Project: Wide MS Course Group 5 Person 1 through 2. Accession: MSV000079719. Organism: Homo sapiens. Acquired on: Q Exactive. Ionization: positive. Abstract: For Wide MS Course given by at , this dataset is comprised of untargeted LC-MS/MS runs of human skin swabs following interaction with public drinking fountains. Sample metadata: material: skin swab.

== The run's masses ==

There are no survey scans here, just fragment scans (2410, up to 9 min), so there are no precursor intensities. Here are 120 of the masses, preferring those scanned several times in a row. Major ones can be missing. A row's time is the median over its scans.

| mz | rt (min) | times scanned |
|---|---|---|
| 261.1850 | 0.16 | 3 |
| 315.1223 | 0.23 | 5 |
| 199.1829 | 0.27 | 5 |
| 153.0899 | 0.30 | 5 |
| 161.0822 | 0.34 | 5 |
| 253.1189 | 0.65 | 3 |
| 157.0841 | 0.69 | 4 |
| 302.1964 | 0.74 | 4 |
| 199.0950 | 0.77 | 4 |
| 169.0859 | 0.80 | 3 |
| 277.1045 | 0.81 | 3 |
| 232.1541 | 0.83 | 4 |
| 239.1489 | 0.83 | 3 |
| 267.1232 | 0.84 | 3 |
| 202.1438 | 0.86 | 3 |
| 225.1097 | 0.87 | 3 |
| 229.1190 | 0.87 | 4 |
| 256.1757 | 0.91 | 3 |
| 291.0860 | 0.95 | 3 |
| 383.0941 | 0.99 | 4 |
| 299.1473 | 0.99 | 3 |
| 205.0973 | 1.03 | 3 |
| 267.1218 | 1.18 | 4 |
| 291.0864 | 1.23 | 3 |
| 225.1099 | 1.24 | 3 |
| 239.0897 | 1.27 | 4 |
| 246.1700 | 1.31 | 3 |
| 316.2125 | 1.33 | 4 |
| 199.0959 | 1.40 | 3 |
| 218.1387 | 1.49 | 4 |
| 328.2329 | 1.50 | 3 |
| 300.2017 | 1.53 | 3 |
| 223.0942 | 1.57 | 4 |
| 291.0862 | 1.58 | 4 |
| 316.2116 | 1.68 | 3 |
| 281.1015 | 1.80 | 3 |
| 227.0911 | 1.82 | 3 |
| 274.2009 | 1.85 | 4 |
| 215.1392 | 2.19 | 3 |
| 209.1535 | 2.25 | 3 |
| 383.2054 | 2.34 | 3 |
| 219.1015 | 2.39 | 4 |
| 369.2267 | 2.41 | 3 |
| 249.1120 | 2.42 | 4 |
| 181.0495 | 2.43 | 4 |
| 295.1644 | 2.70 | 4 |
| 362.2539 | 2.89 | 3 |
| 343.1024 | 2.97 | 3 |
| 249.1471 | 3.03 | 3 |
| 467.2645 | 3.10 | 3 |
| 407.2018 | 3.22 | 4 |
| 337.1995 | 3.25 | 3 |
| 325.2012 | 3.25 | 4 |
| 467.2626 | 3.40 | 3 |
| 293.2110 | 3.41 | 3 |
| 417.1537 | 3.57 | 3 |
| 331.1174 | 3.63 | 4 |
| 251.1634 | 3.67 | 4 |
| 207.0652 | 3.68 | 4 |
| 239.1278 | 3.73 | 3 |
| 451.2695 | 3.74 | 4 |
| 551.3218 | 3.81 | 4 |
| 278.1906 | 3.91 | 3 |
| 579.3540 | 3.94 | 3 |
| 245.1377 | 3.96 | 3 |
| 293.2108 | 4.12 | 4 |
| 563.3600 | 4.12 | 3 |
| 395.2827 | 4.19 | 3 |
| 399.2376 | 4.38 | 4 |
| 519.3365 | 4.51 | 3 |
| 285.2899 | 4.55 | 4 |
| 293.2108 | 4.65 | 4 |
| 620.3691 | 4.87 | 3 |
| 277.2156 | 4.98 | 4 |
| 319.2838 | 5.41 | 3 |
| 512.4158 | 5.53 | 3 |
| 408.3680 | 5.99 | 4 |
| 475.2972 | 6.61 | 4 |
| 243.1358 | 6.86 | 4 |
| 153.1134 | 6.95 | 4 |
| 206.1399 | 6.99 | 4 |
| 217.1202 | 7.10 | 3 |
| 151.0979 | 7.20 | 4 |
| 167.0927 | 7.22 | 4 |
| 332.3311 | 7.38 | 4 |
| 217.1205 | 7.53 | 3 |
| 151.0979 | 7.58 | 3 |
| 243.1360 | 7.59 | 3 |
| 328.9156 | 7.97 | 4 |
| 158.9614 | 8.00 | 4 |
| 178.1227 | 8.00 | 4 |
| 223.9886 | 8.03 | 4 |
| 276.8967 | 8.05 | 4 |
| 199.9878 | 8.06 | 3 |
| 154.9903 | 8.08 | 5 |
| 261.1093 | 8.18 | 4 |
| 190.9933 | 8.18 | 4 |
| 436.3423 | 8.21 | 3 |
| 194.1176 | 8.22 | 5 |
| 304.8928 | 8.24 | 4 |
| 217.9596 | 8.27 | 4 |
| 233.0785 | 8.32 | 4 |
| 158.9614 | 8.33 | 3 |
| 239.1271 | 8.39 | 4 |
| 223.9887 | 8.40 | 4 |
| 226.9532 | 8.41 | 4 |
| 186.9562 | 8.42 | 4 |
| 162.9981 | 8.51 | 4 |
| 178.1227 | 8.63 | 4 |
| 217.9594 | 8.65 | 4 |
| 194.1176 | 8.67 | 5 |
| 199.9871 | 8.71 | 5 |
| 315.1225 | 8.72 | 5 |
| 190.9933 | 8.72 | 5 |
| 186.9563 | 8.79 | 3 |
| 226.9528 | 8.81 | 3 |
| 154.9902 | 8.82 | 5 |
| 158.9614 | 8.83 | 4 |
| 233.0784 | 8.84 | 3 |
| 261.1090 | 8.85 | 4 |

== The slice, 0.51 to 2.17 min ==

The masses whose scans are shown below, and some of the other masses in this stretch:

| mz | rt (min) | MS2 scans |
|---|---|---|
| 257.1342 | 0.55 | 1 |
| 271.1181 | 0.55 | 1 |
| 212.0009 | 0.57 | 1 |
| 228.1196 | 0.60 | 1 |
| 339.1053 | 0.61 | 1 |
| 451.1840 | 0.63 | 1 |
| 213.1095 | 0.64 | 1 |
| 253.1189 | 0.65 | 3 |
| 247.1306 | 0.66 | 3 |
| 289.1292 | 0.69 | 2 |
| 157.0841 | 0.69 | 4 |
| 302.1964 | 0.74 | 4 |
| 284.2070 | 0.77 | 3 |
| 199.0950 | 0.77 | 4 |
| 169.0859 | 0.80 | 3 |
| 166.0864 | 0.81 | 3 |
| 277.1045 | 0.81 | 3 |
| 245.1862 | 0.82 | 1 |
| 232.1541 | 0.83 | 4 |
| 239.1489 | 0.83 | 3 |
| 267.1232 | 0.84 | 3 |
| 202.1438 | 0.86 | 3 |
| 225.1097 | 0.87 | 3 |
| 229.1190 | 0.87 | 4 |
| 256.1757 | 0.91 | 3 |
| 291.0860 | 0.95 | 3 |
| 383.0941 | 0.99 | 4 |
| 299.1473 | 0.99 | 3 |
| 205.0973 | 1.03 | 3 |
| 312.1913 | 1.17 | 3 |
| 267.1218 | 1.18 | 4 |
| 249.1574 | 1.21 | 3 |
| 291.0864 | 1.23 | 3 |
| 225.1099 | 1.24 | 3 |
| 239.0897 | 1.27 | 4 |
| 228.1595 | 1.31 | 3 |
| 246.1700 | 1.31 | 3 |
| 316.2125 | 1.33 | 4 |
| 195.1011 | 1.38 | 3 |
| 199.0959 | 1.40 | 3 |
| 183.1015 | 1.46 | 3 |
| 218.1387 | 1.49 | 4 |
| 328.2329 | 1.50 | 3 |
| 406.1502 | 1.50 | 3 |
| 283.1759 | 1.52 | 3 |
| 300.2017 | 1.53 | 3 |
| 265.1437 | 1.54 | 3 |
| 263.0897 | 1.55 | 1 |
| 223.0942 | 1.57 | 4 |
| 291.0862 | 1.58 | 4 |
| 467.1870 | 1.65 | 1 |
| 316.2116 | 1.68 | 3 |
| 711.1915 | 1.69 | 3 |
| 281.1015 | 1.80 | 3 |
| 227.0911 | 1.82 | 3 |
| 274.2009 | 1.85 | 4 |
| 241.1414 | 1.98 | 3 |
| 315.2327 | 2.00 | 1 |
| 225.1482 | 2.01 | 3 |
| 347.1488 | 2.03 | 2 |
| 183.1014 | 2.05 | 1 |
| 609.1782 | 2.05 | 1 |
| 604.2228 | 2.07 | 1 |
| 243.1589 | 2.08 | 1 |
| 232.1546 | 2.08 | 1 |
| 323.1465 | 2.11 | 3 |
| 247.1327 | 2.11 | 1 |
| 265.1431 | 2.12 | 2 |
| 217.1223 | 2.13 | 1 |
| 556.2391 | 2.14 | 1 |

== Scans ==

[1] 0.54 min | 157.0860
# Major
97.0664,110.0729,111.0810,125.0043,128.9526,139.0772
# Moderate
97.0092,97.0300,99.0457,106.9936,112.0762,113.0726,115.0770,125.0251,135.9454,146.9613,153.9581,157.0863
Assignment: Ion formula C8H13O3+; adduct and structure open. This scan alone may not settle the call. Much of the strong signal is not assigned to this ion.

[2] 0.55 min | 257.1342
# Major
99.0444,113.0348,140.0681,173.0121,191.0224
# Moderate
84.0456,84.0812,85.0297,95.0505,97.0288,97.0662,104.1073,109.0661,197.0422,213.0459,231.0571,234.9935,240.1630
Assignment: Fragments with one fitting formula: 97.0288 C5H5O2+, 84.0812 C5H10N+. Possible markers: 84.0812 (lysine or pipecolate immonium). No formula scored well. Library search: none.

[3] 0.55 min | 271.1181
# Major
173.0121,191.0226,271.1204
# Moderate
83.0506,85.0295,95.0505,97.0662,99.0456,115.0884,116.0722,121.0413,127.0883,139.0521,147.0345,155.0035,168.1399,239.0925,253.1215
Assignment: Mass differences fit CH4O to 239.0925. No formula scored well. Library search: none.

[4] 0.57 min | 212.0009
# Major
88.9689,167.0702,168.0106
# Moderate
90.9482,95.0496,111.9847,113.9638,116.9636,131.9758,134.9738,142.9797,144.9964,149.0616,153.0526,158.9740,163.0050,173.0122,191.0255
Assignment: Likely iron adduct ion: FeC7H10NO3+. (p = 0.93)

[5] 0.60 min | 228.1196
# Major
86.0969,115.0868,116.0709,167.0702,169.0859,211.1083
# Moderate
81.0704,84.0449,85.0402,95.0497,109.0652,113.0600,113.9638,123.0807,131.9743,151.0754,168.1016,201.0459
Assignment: Fragments with one fitting formula: 116.0709 C5H10NO2+, 86.0969 C5H12N+. Possible markers: 86.0969 (leucine or isoleucine immonium). No formula scored well. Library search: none.

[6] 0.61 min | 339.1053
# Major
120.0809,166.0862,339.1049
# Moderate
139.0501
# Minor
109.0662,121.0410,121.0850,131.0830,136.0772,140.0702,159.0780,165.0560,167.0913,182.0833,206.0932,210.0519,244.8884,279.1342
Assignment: Fragments with one fitting formula: 139.0501 C6H7N2O2+, 120.0809 C8H10N+. Possible markers: 120.0809 (phenylalanine immonium). No formula scored well. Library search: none.

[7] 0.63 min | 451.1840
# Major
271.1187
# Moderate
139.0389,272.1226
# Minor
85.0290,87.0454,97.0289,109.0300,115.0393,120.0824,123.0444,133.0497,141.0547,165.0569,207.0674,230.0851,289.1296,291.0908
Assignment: Fragments with one fitting formula: 141.0547 C7H9O3+, 139.0389 C7H7O3+, 133.0497 C5H9O4+, 123.0444 C7H7O2+, 115.0393 C5H7O3+, 97.0289 C5H5O2+, 85.0290 C4H5O2+. No formula scored well. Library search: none.

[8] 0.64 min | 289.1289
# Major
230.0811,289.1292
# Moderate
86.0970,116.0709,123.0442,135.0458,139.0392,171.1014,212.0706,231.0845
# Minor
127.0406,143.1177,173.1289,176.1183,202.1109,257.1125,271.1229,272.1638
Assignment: Ion C14H17N4O3+, likely [M+H]+ of C14H16N4O3; structure open. (p = 0.73).
Annotated peaks:
  86.0970: C5H12N+
  116.0709: C5H10NO2+ (loss of C9H7N3O)
  123.0442: C7H7O2+ (loss of C7H10N4O)
  139.0392: C7H7O3+ (loss of C7H10N4)
  176.1183: C10H14N3+ (loss of C4H3NO3)
  202.1109: C12H14N2O+•
  212.0706: C13H10NO2+ (loss of CH7N3O)
  230.0811: C13H12NO3+ (loss of CH5N3)
  289.1292: precursor

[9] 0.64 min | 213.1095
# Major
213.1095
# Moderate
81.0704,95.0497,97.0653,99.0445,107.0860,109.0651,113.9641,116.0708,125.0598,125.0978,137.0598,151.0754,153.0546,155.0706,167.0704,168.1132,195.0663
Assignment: Fragments with one fitting formula: 168.1132 C8H14N3O+, 155.0706 C8H11O3+, 153.0546 C8H9O3+. No formula scored well. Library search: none.

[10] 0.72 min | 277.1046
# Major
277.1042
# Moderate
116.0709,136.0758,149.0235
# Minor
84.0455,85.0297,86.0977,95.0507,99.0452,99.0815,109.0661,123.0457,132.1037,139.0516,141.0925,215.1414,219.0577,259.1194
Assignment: Fragments with one fitting formula: 136.0758 C8H10NO+, 116.0709 C5H10NO2+. Possible markers: 136.0758 (tyrosine immonium). No formula scored well. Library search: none.

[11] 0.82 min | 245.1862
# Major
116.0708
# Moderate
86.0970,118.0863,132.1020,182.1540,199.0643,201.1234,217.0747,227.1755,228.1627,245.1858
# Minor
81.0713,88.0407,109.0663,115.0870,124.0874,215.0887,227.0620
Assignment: Ion C12H25N2O3+, likely [M+H]+ of C12H24N2O3; structure open. (p = 0.79). Class: Carboxylic acids and derivatives.
Annotated peaks:
  86.0970: C5H12N+ (loss of C7H13NO3)
  115.0870: C5H11N2O+ (loss of C7H14O2)
  116.0708: C5H10NO2+ (loss of C7H15NO)
  118.0863: C5H12NO2+ (loss of C7H13NO)
  132.1020: C6H14NO2+ (loss of C6H11NO)
  182.1540: C11H20NO+ (loss of CH5NO2)
  201.1234: C9H17N2O3+ (loss of C3H8)
  227.1755: C12H23N2O2+ (loss of H2O)
  245.1858: precursor

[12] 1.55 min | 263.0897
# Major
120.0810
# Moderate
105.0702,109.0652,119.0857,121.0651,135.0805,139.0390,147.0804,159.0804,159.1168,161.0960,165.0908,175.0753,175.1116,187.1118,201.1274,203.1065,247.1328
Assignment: Fragments with one fitting formula: 159.1168 C12H15+, 139.0390 C7H7O3+, 135.0805 C9H11O+, 121.0651 C8H9O+, 120.0810 C8H10N+, 119.0857 C9H11+, 109.0652 C7H9O+, 105.0702 C8H9+. Possible markers: 120.0810 (phenylalanine immonium). No formula scored well. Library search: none.

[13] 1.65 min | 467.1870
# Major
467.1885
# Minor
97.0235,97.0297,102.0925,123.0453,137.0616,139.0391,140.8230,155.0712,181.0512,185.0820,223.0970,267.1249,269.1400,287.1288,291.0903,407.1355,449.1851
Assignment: Ion formula probably C21H32NaO10+. This ion alone may not settle the call.

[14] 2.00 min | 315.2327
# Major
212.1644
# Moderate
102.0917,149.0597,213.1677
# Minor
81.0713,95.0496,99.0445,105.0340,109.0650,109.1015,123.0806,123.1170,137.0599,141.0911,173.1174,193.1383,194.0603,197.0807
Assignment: Fragments with one fitting formula: 141.0911 C8H13O2+, 102.0917 C5H12NO+. No formula scored well. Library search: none.

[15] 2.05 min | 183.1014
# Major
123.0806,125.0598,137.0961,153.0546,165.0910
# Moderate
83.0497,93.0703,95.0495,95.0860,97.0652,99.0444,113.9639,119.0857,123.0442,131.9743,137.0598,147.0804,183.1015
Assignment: Ion formula C10H15O3+; adduct and structure open. (p = 0.99).
Annotated peaks:
  83.0497: C5H7O+ (loss of C5H8O2)
  93.0703: C7H9+ (loss of C3H6O3)
  95.0495: C6H7O+ (loss of C4H8O2)
  95.0860: C7H11+ (loss of C3H4O3)
  97.0652: C6H9O+ (loss of C4H6O2)
  99.0444: C5H7O2+ (loss of C5H8O)
  119.0857: C9H11+ (loss of CH2O2 + H2O)
  123.0442: C7H7O2+ (loss of C3H8O)
  125.0598: C7H9O2+ (loss of C3H6O)
  137.0598: C8H9O2+ (loss of C2H6O)
  137.0961: C9H13O+ (loss of CH2O2)
  147.0804: C10H11O+ (loss of 2 H2O)
  153.0546: C8H9O3+ (loss of C2H6)
  165.0910: C10H13O2+ (loss of H2O)
  183.1015: precursor

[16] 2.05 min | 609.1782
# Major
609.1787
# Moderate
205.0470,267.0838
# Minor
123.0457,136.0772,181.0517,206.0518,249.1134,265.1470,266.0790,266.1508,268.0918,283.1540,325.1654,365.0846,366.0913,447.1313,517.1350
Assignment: Ion C26H34NaO15+, likely [M+Na]+ of C26H34O15; structure open. (p = 0.99). Class: Tannins.
Annotated peaks:
  205.0470: C9H10NaO4+
  249.1134: C14H17O4+
  266.1508: C15H22O4+•
  267.0838: C11H16NaO6+
  325.1654: C17H25O6+
  365.0846: C15H18NaO9+
  609.1787: precursor
Ranked candidates for C26H34O15 [M+Na]+:
  COc1cc(C(=O)OCC2OC(OC(CO)C(O)c3cc(OC)c(O)c(OC)c3)C(O)C(O)C2O)cc(OC)c1O, p=31%
  COc1cc(C(=O)OCC2OC(Oc3c(OC)cc(C(O)C(O)CO)cc3OC)C(O)C(O)C2O)cc(OC)c1O (in silico), p=11%
  not listed, p=58%

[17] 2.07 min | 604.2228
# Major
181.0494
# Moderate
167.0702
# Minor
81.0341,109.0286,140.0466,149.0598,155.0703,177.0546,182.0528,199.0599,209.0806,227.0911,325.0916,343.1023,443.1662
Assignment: Comes out with scan 16, and together they fit one molecule, C26H34O15, as [M+Na]+ there and [M+NH4]+ here. That would make the ion C26H38NO15+.
Annotated peaks:
  155.0703: C8H11O3+
  167.0702: C9H11O3+
  177.0546: C10H9O3+
  181.0494: C9H9O4+
  199.0599: C9H11O5+
  209.0806: C11H13O4+
  227.0911: C11H15O5+
  325.0916: C15H17O8+
  343.1023: C15H19O9+
Ranked candidates for C26H34O15 [M+NH4]+:
  COc1cc(C(=O)OCC2OC(OC(CO)C(O)c3cc(OC)c(O)c(OC)c3)C(O)C(O)C2O)cc(OC)c1O, p=45%
  COc1cc(C(=O)OCC2OC(Oc3c(OC)cc(C(O)C(O)CO)cc3OC)C(O)C(O)C2O)cc(OC)c1O (in silico), p=10%
  not listed, p=45%

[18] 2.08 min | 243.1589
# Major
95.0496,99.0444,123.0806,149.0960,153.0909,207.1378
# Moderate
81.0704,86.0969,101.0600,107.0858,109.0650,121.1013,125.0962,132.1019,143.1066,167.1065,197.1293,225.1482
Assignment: Precursor ion composition C13H23O4+; no structure assigned.
Annotated peaks:
  81.0704: C6H9+ (loss of C7H14O4)
  95.0496: C6H7O+ (loss of C7H16O3)
  99.0444: C5H7O2+ (loss of C8H16O2)
  101.0600: C5H9O2+ (loss of C8H14O2)
  107.0858: C8H11+ (loss of C5H12O4)
  109.0650: C7H9O+ (loss of C6H14O3)
  121.1013: C9H13+ (loss of C4H10O4)
  143.1066: C8H15O2+ (loss of C5H8O2)
  149.0960: C10H13O+
  153.0909: C9H13O2+ (loss of C4H10O2)
  167.1065: C10H15O2+ (loss of C3H8O2)
  207.1378: C13H19O2+ (loss of 2 H2O)
  225.1482: C13H21O3+ (loss of H2O)

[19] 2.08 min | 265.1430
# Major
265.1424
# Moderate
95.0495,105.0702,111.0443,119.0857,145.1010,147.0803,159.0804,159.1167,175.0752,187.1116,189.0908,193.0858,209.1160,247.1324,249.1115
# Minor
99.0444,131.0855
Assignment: Ion formula C15H21O4+; adduct and structure open. (p = 1.00).
Annotated peaks:
  95.0495: C6H7O+ (loss of C9H14O3)
  99.0444: C5H7O2+ (loss of C10H14O2)
  105.0702: C8H9+ (loss of C7H12O4)
  111.0443: C6H7O2+ (loss of C9H14O2)
  119.0857: C9H11+ (loss of C6H10O4)
  131.0855: C10H11+ (loss of C5H10O4)
  145.1010: C11H13+ (loss of C4H8O4)
  147.0803: C10H11O+ (loss of C5H10O3)
  159.0804: C11H11O+ (loss of C4H10O3)
  159.1167: C12H15+ (loss of C3H6O4)
  175.0752: C11H11O2+ (loss of C4H10O2)
  187.1116: C13H15O+ (loss of C2H6O3)
  189.0908: C12H13O2+ (loss of C3H8O2)
  193.0858: C11H13O3+ (loss of C4H8O)
  247.1324: C15H19O3+ (loss of H2O)
  249.1115: C14H17O4+ (loss of CH4)
  265.1424: precursor

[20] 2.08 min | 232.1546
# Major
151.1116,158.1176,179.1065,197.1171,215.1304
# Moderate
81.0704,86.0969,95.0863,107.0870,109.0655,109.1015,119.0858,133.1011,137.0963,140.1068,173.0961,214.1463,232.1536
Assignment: Ion formula C11H22NO4+; adduct and structure open. (p = 0.98).
Annotated peaks:
  81.0704: C6H9+ (loss of C5H13NO4)
  95.0863: C7H11+ (loss of C4H11NO4)
  109.0655: C7H9O+
  109.1015: C8H13+ (loss of C3H9NO4)
  119.0858: C9H11+
  133.1011: C10H13+
  137.0963: C9H13O+
  151.1116: C10H15O+
  158.1176: C8H16NO2+ (loss of C3H6O2)
  179.1065: C11H15O2+ (loss of 2 H2O + NH3)
  197.1171: C11H17O3+ (loss of H2O + NH3)
  232.1536: precursor

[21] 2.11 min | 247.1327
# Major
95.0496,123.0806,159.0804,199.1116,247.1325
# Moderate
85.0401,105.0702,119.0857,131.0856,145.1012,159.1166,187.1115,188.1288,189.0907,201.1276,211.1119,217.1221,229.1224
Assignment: Ion formula C15H19O3+; adduct and structure open. (p = 1.00).
Annotated peaks:
  95.0496: C6H7O+ (loss of C9H12O2)
  105.0702: C8H9+ (loss of C7H10O3)
  119.0857: C9H11+ (loss of C6H8O3)
  131.0856: C10H11+ (loss of C5H8O3)
  145.1012: C11H13+ (loss of C4H6O3)
  159.0804: C11H11O+ (loss of C4H8O2)
  159.1166: C12H15+ (loss of C3H4O3)
  187.1115: C13H15O+ (loss of C2H4O2)
  189.0907: C12H13O2+ (loss of C3H6O)
  199.1116: C14H15O+ (loss of CH4O2)
  201.1276: C14H17O+ (loss of CH2O2)
  211.1119: C15H15O+ (loss of 2 H2O)
  217.1221: C14H17O2+ (loss of CH2O)
  229.1224: C15H17O2+ (loss of H2O)
  247.1325: precursor

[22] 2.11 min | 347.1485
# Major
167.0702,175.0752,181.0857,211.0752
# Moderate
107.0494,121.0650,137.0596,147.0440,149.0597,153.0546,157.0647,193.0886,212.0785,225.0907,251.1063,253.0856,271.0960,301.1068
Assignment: Ion C19H23O6+, likely [M+H]+ of C19H22O6; structure open. (p = 0.91).
Annotated peaks:
  107.0494: C7H7O+
  121.0650: C8H9O+
  137.0596: C8H9O2+
  147.0440: C9H7O2+
  149.0597: C9H9O2+ (loss of C10H14O4)
  153.0546: C8H9O3+ (loss of C11H14O3)
  157.0647: C11H9O+ (loss of C8H14O5)
  167.0702: C9H11O3+ (loss of C10H12O3)
  175.0752: C11H11O2+ (loss of C8H12O4)
  181.0857: C10H13O3+ (loss of C9H10O3)
  211.0752: C14H11O2+ (loss of C5H12O4)
  225.0907: C15H13O2+ (loss of C4H10O4)
  251.1063: C17H15O2+
  253.0856: C16H13O3+
  271.0960: C16H15O4+ (loss of C3H8O2)
  301.1068: C17H17O5+ (loss of C2H6O)

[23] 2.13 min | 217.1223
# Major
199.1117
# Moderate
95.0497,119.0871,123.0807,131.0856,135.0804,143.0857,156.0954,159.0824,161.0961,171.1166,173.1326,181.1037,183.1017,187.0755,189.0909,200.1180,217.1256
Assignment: Ion formula C14H17O2+; adduct and structure open. (p = 0.99).
Annotated peaks:
  95.0497: C6H7O+ (loss of C8H10O)
  131.0856: C10H11+ (loss of C4H6O2)
  135.0804: C9H11O+ (loss of C5H6O)
  143.0857: C11H11+ (loss of C3H6O2)
  161.0961: C11H13O+ (loss of C3H4O)
  171.1166: C13H15+ (loss of CH2O2)
  173.1326: C13H17+ (loss of CO2)
  187.0755: C12H11O2+ (loss of C2H6)
  189.0909: C12H13O2+ (loss of C2H4)
  199.1117: C14H15O+ (loss of H2O)

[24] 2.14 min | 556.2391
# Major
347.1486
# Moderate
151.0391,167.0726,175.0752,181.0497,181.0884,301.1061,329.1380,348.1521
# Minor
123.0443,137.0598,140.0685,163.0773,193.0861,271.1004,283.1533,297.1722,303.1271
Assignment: Ion formula C26H38NO12+; adduct and structure open. (p = 1.00). Class: 2-arylbenzofuran flavonoids.
Annotated peaks:
  123.0443: C7H7O2+
  137.0598: C8H9O2+
  151.0391: C8H7O3+
  167.0726: C12H9N+•
  175.0752: C11H11O2+
  181.0497: C9H9O4+
  181.0884: C13H11N+•
  193.0861: C11H13O3+
  283.1533: C15H23O5+
  301.1061: C17H17O5+
  329.1380: C19H21O5+
  347.1486: C19H23O6+

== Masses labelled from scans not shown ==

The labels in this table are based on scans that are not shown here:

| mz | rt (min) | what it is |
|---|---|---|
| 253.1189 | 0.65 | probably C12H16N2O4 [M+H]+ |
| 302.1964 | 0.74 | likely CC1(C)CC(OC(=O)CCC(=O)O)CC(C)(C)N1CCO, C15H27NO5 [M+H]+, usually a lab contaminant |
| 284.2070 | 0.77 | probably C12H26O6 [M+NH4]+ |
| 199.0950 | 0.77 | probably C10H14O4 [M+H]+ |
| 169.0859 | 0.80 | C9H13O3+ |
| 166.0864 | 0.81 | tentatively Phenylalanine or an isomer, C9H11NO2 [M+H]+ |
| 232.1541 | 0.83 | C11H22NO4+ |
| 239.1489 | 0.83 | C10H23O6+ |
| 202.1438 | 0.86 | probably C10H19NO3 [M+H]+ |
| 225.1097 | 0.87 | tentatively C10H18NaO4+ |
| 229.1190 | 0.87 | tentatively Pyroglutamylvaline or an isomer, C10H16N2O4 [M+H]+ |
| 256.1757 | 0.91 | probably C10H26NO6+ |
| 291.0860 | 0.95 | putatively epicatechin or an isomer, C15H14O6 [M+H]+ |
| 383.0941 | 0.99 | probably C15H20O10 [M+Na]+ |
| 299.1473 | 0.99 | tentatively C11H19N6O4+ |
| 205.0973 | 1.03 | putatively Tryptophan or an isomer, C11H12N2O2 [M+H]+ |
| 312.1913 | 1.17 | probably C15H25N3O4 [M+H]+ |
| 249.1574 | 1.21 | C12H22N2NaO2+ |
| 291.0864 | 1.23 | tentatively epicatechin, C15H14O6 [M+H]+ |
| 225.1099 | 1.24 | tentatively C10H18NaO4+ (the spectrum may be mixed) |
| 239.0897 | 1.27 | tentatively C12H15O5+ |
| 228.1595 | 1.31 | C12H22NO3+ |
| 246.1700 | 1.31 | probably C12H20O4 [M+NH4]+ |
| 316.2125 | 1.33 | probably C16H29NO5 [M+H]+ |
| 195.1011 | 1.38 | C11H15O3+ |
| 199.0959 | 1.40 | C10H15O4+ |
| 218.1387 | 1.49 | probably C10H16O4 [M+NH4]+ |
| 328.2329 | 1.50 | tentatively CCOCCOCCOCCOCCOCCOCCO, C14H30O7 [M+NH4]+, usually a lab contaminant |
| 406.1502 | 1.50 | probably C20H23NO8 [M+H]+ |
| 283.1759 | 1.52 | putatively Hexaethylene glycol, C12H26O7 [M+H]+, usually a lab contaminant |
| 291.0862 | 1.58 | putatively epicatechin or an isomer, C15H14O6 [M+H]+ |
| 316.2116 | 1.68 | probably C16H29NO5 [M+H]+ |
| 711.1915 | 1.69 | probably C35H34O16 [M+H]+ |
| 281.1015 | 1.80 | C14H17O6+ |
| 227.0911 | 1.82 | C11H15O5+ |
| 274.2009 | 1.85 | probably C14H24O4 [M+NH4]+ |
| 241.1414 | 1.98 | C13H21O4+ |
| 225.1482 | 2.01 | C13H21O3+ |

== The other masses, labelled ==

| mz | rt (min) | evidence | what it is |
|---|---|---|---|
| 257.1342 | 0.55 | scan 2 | unassigned |
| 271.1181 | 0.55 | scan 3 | unassigned |
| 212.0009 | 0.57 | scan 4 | probably an iron adduct ion |
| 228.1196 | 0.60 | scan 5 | unassigned |
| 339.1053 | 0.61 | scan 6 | unassigned |
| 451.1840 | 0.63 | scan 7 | unassigned |
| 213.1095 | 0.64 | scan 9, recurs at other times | unassigned (perhaps background, or a peak's tail) |
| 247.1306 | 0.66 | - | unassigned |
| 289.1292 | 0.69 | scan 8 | probably C14H16N4O3 [M+H]+ |
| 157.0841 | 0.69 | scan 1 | probably C8H13O3+ (the spectrum may be mixed) |
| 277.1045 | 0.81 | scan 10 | unassigned |
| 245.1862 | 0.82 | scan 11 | probably C12H24N2O3 [M+H]+ |
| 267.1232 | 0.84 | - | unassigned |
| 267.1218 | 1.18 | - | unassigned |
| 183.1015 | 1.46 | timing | probably [M+H-H2O]+ of the molecule that gives 218.1387 (C10H16O4) |
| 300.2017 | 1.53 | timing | probably [M+NH4]+ of the molecule that gives 283.1759 (putatively Hexaethylene glycol), usually a lab contaminant |
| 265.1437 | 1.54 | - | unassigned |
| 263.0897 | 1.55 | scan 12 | unassigned |
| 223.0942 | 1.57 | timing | probably [M+Na]+ of the molecule that gives 218.1387 (C10H16O4) |
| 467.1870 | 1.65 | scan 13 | tentatively C21H32NaO10+ |
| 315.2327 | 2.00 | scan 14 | unassigned |
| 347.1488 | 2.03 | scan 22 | probably C19H22O6 [M+H]+ |
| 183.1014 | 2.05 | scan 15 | C10H15O3+ |
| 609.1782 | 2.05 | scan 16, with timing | probably [M+Na]+ of the molecule that gives 604.2228 (C26H34O15) |
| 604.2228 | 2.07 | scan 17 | probably C26H34O15 [M+NH4]+ |
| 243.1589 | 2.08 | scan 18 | C13H23O4+ |
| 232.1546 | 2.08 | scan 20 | C11H22NO4+ |
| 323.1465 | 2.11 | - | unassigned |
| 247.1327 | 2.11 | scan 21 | C15H19O3+ |
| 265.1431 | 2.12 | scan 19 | C15H21O4+ |
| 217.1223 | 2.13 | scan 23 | C14H17O2+ |
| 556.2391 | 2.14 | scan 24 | C26H38NO12+ |

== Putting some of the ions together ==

- At 1.49 min, 3 masses probably come from one molecule, C10H16O4: 218.1387 [M+NH4]+, 223.0942 [M+Na]+ and 183.1015 [M+H-H2O]+.
- At 1.52 min, 2 masses probably come from one molecule, putatively Hexaethylene glycol (C12H26O7), usually a lab contaminant: 283.1759 [M+H]+ and 300.2017 [M+NH4]+.
- At 2.07 min, 2 masses probably come from one molecule, C26H34O15: 604.2228 [M+NH4]+ and 609.1782 [M+Na]+.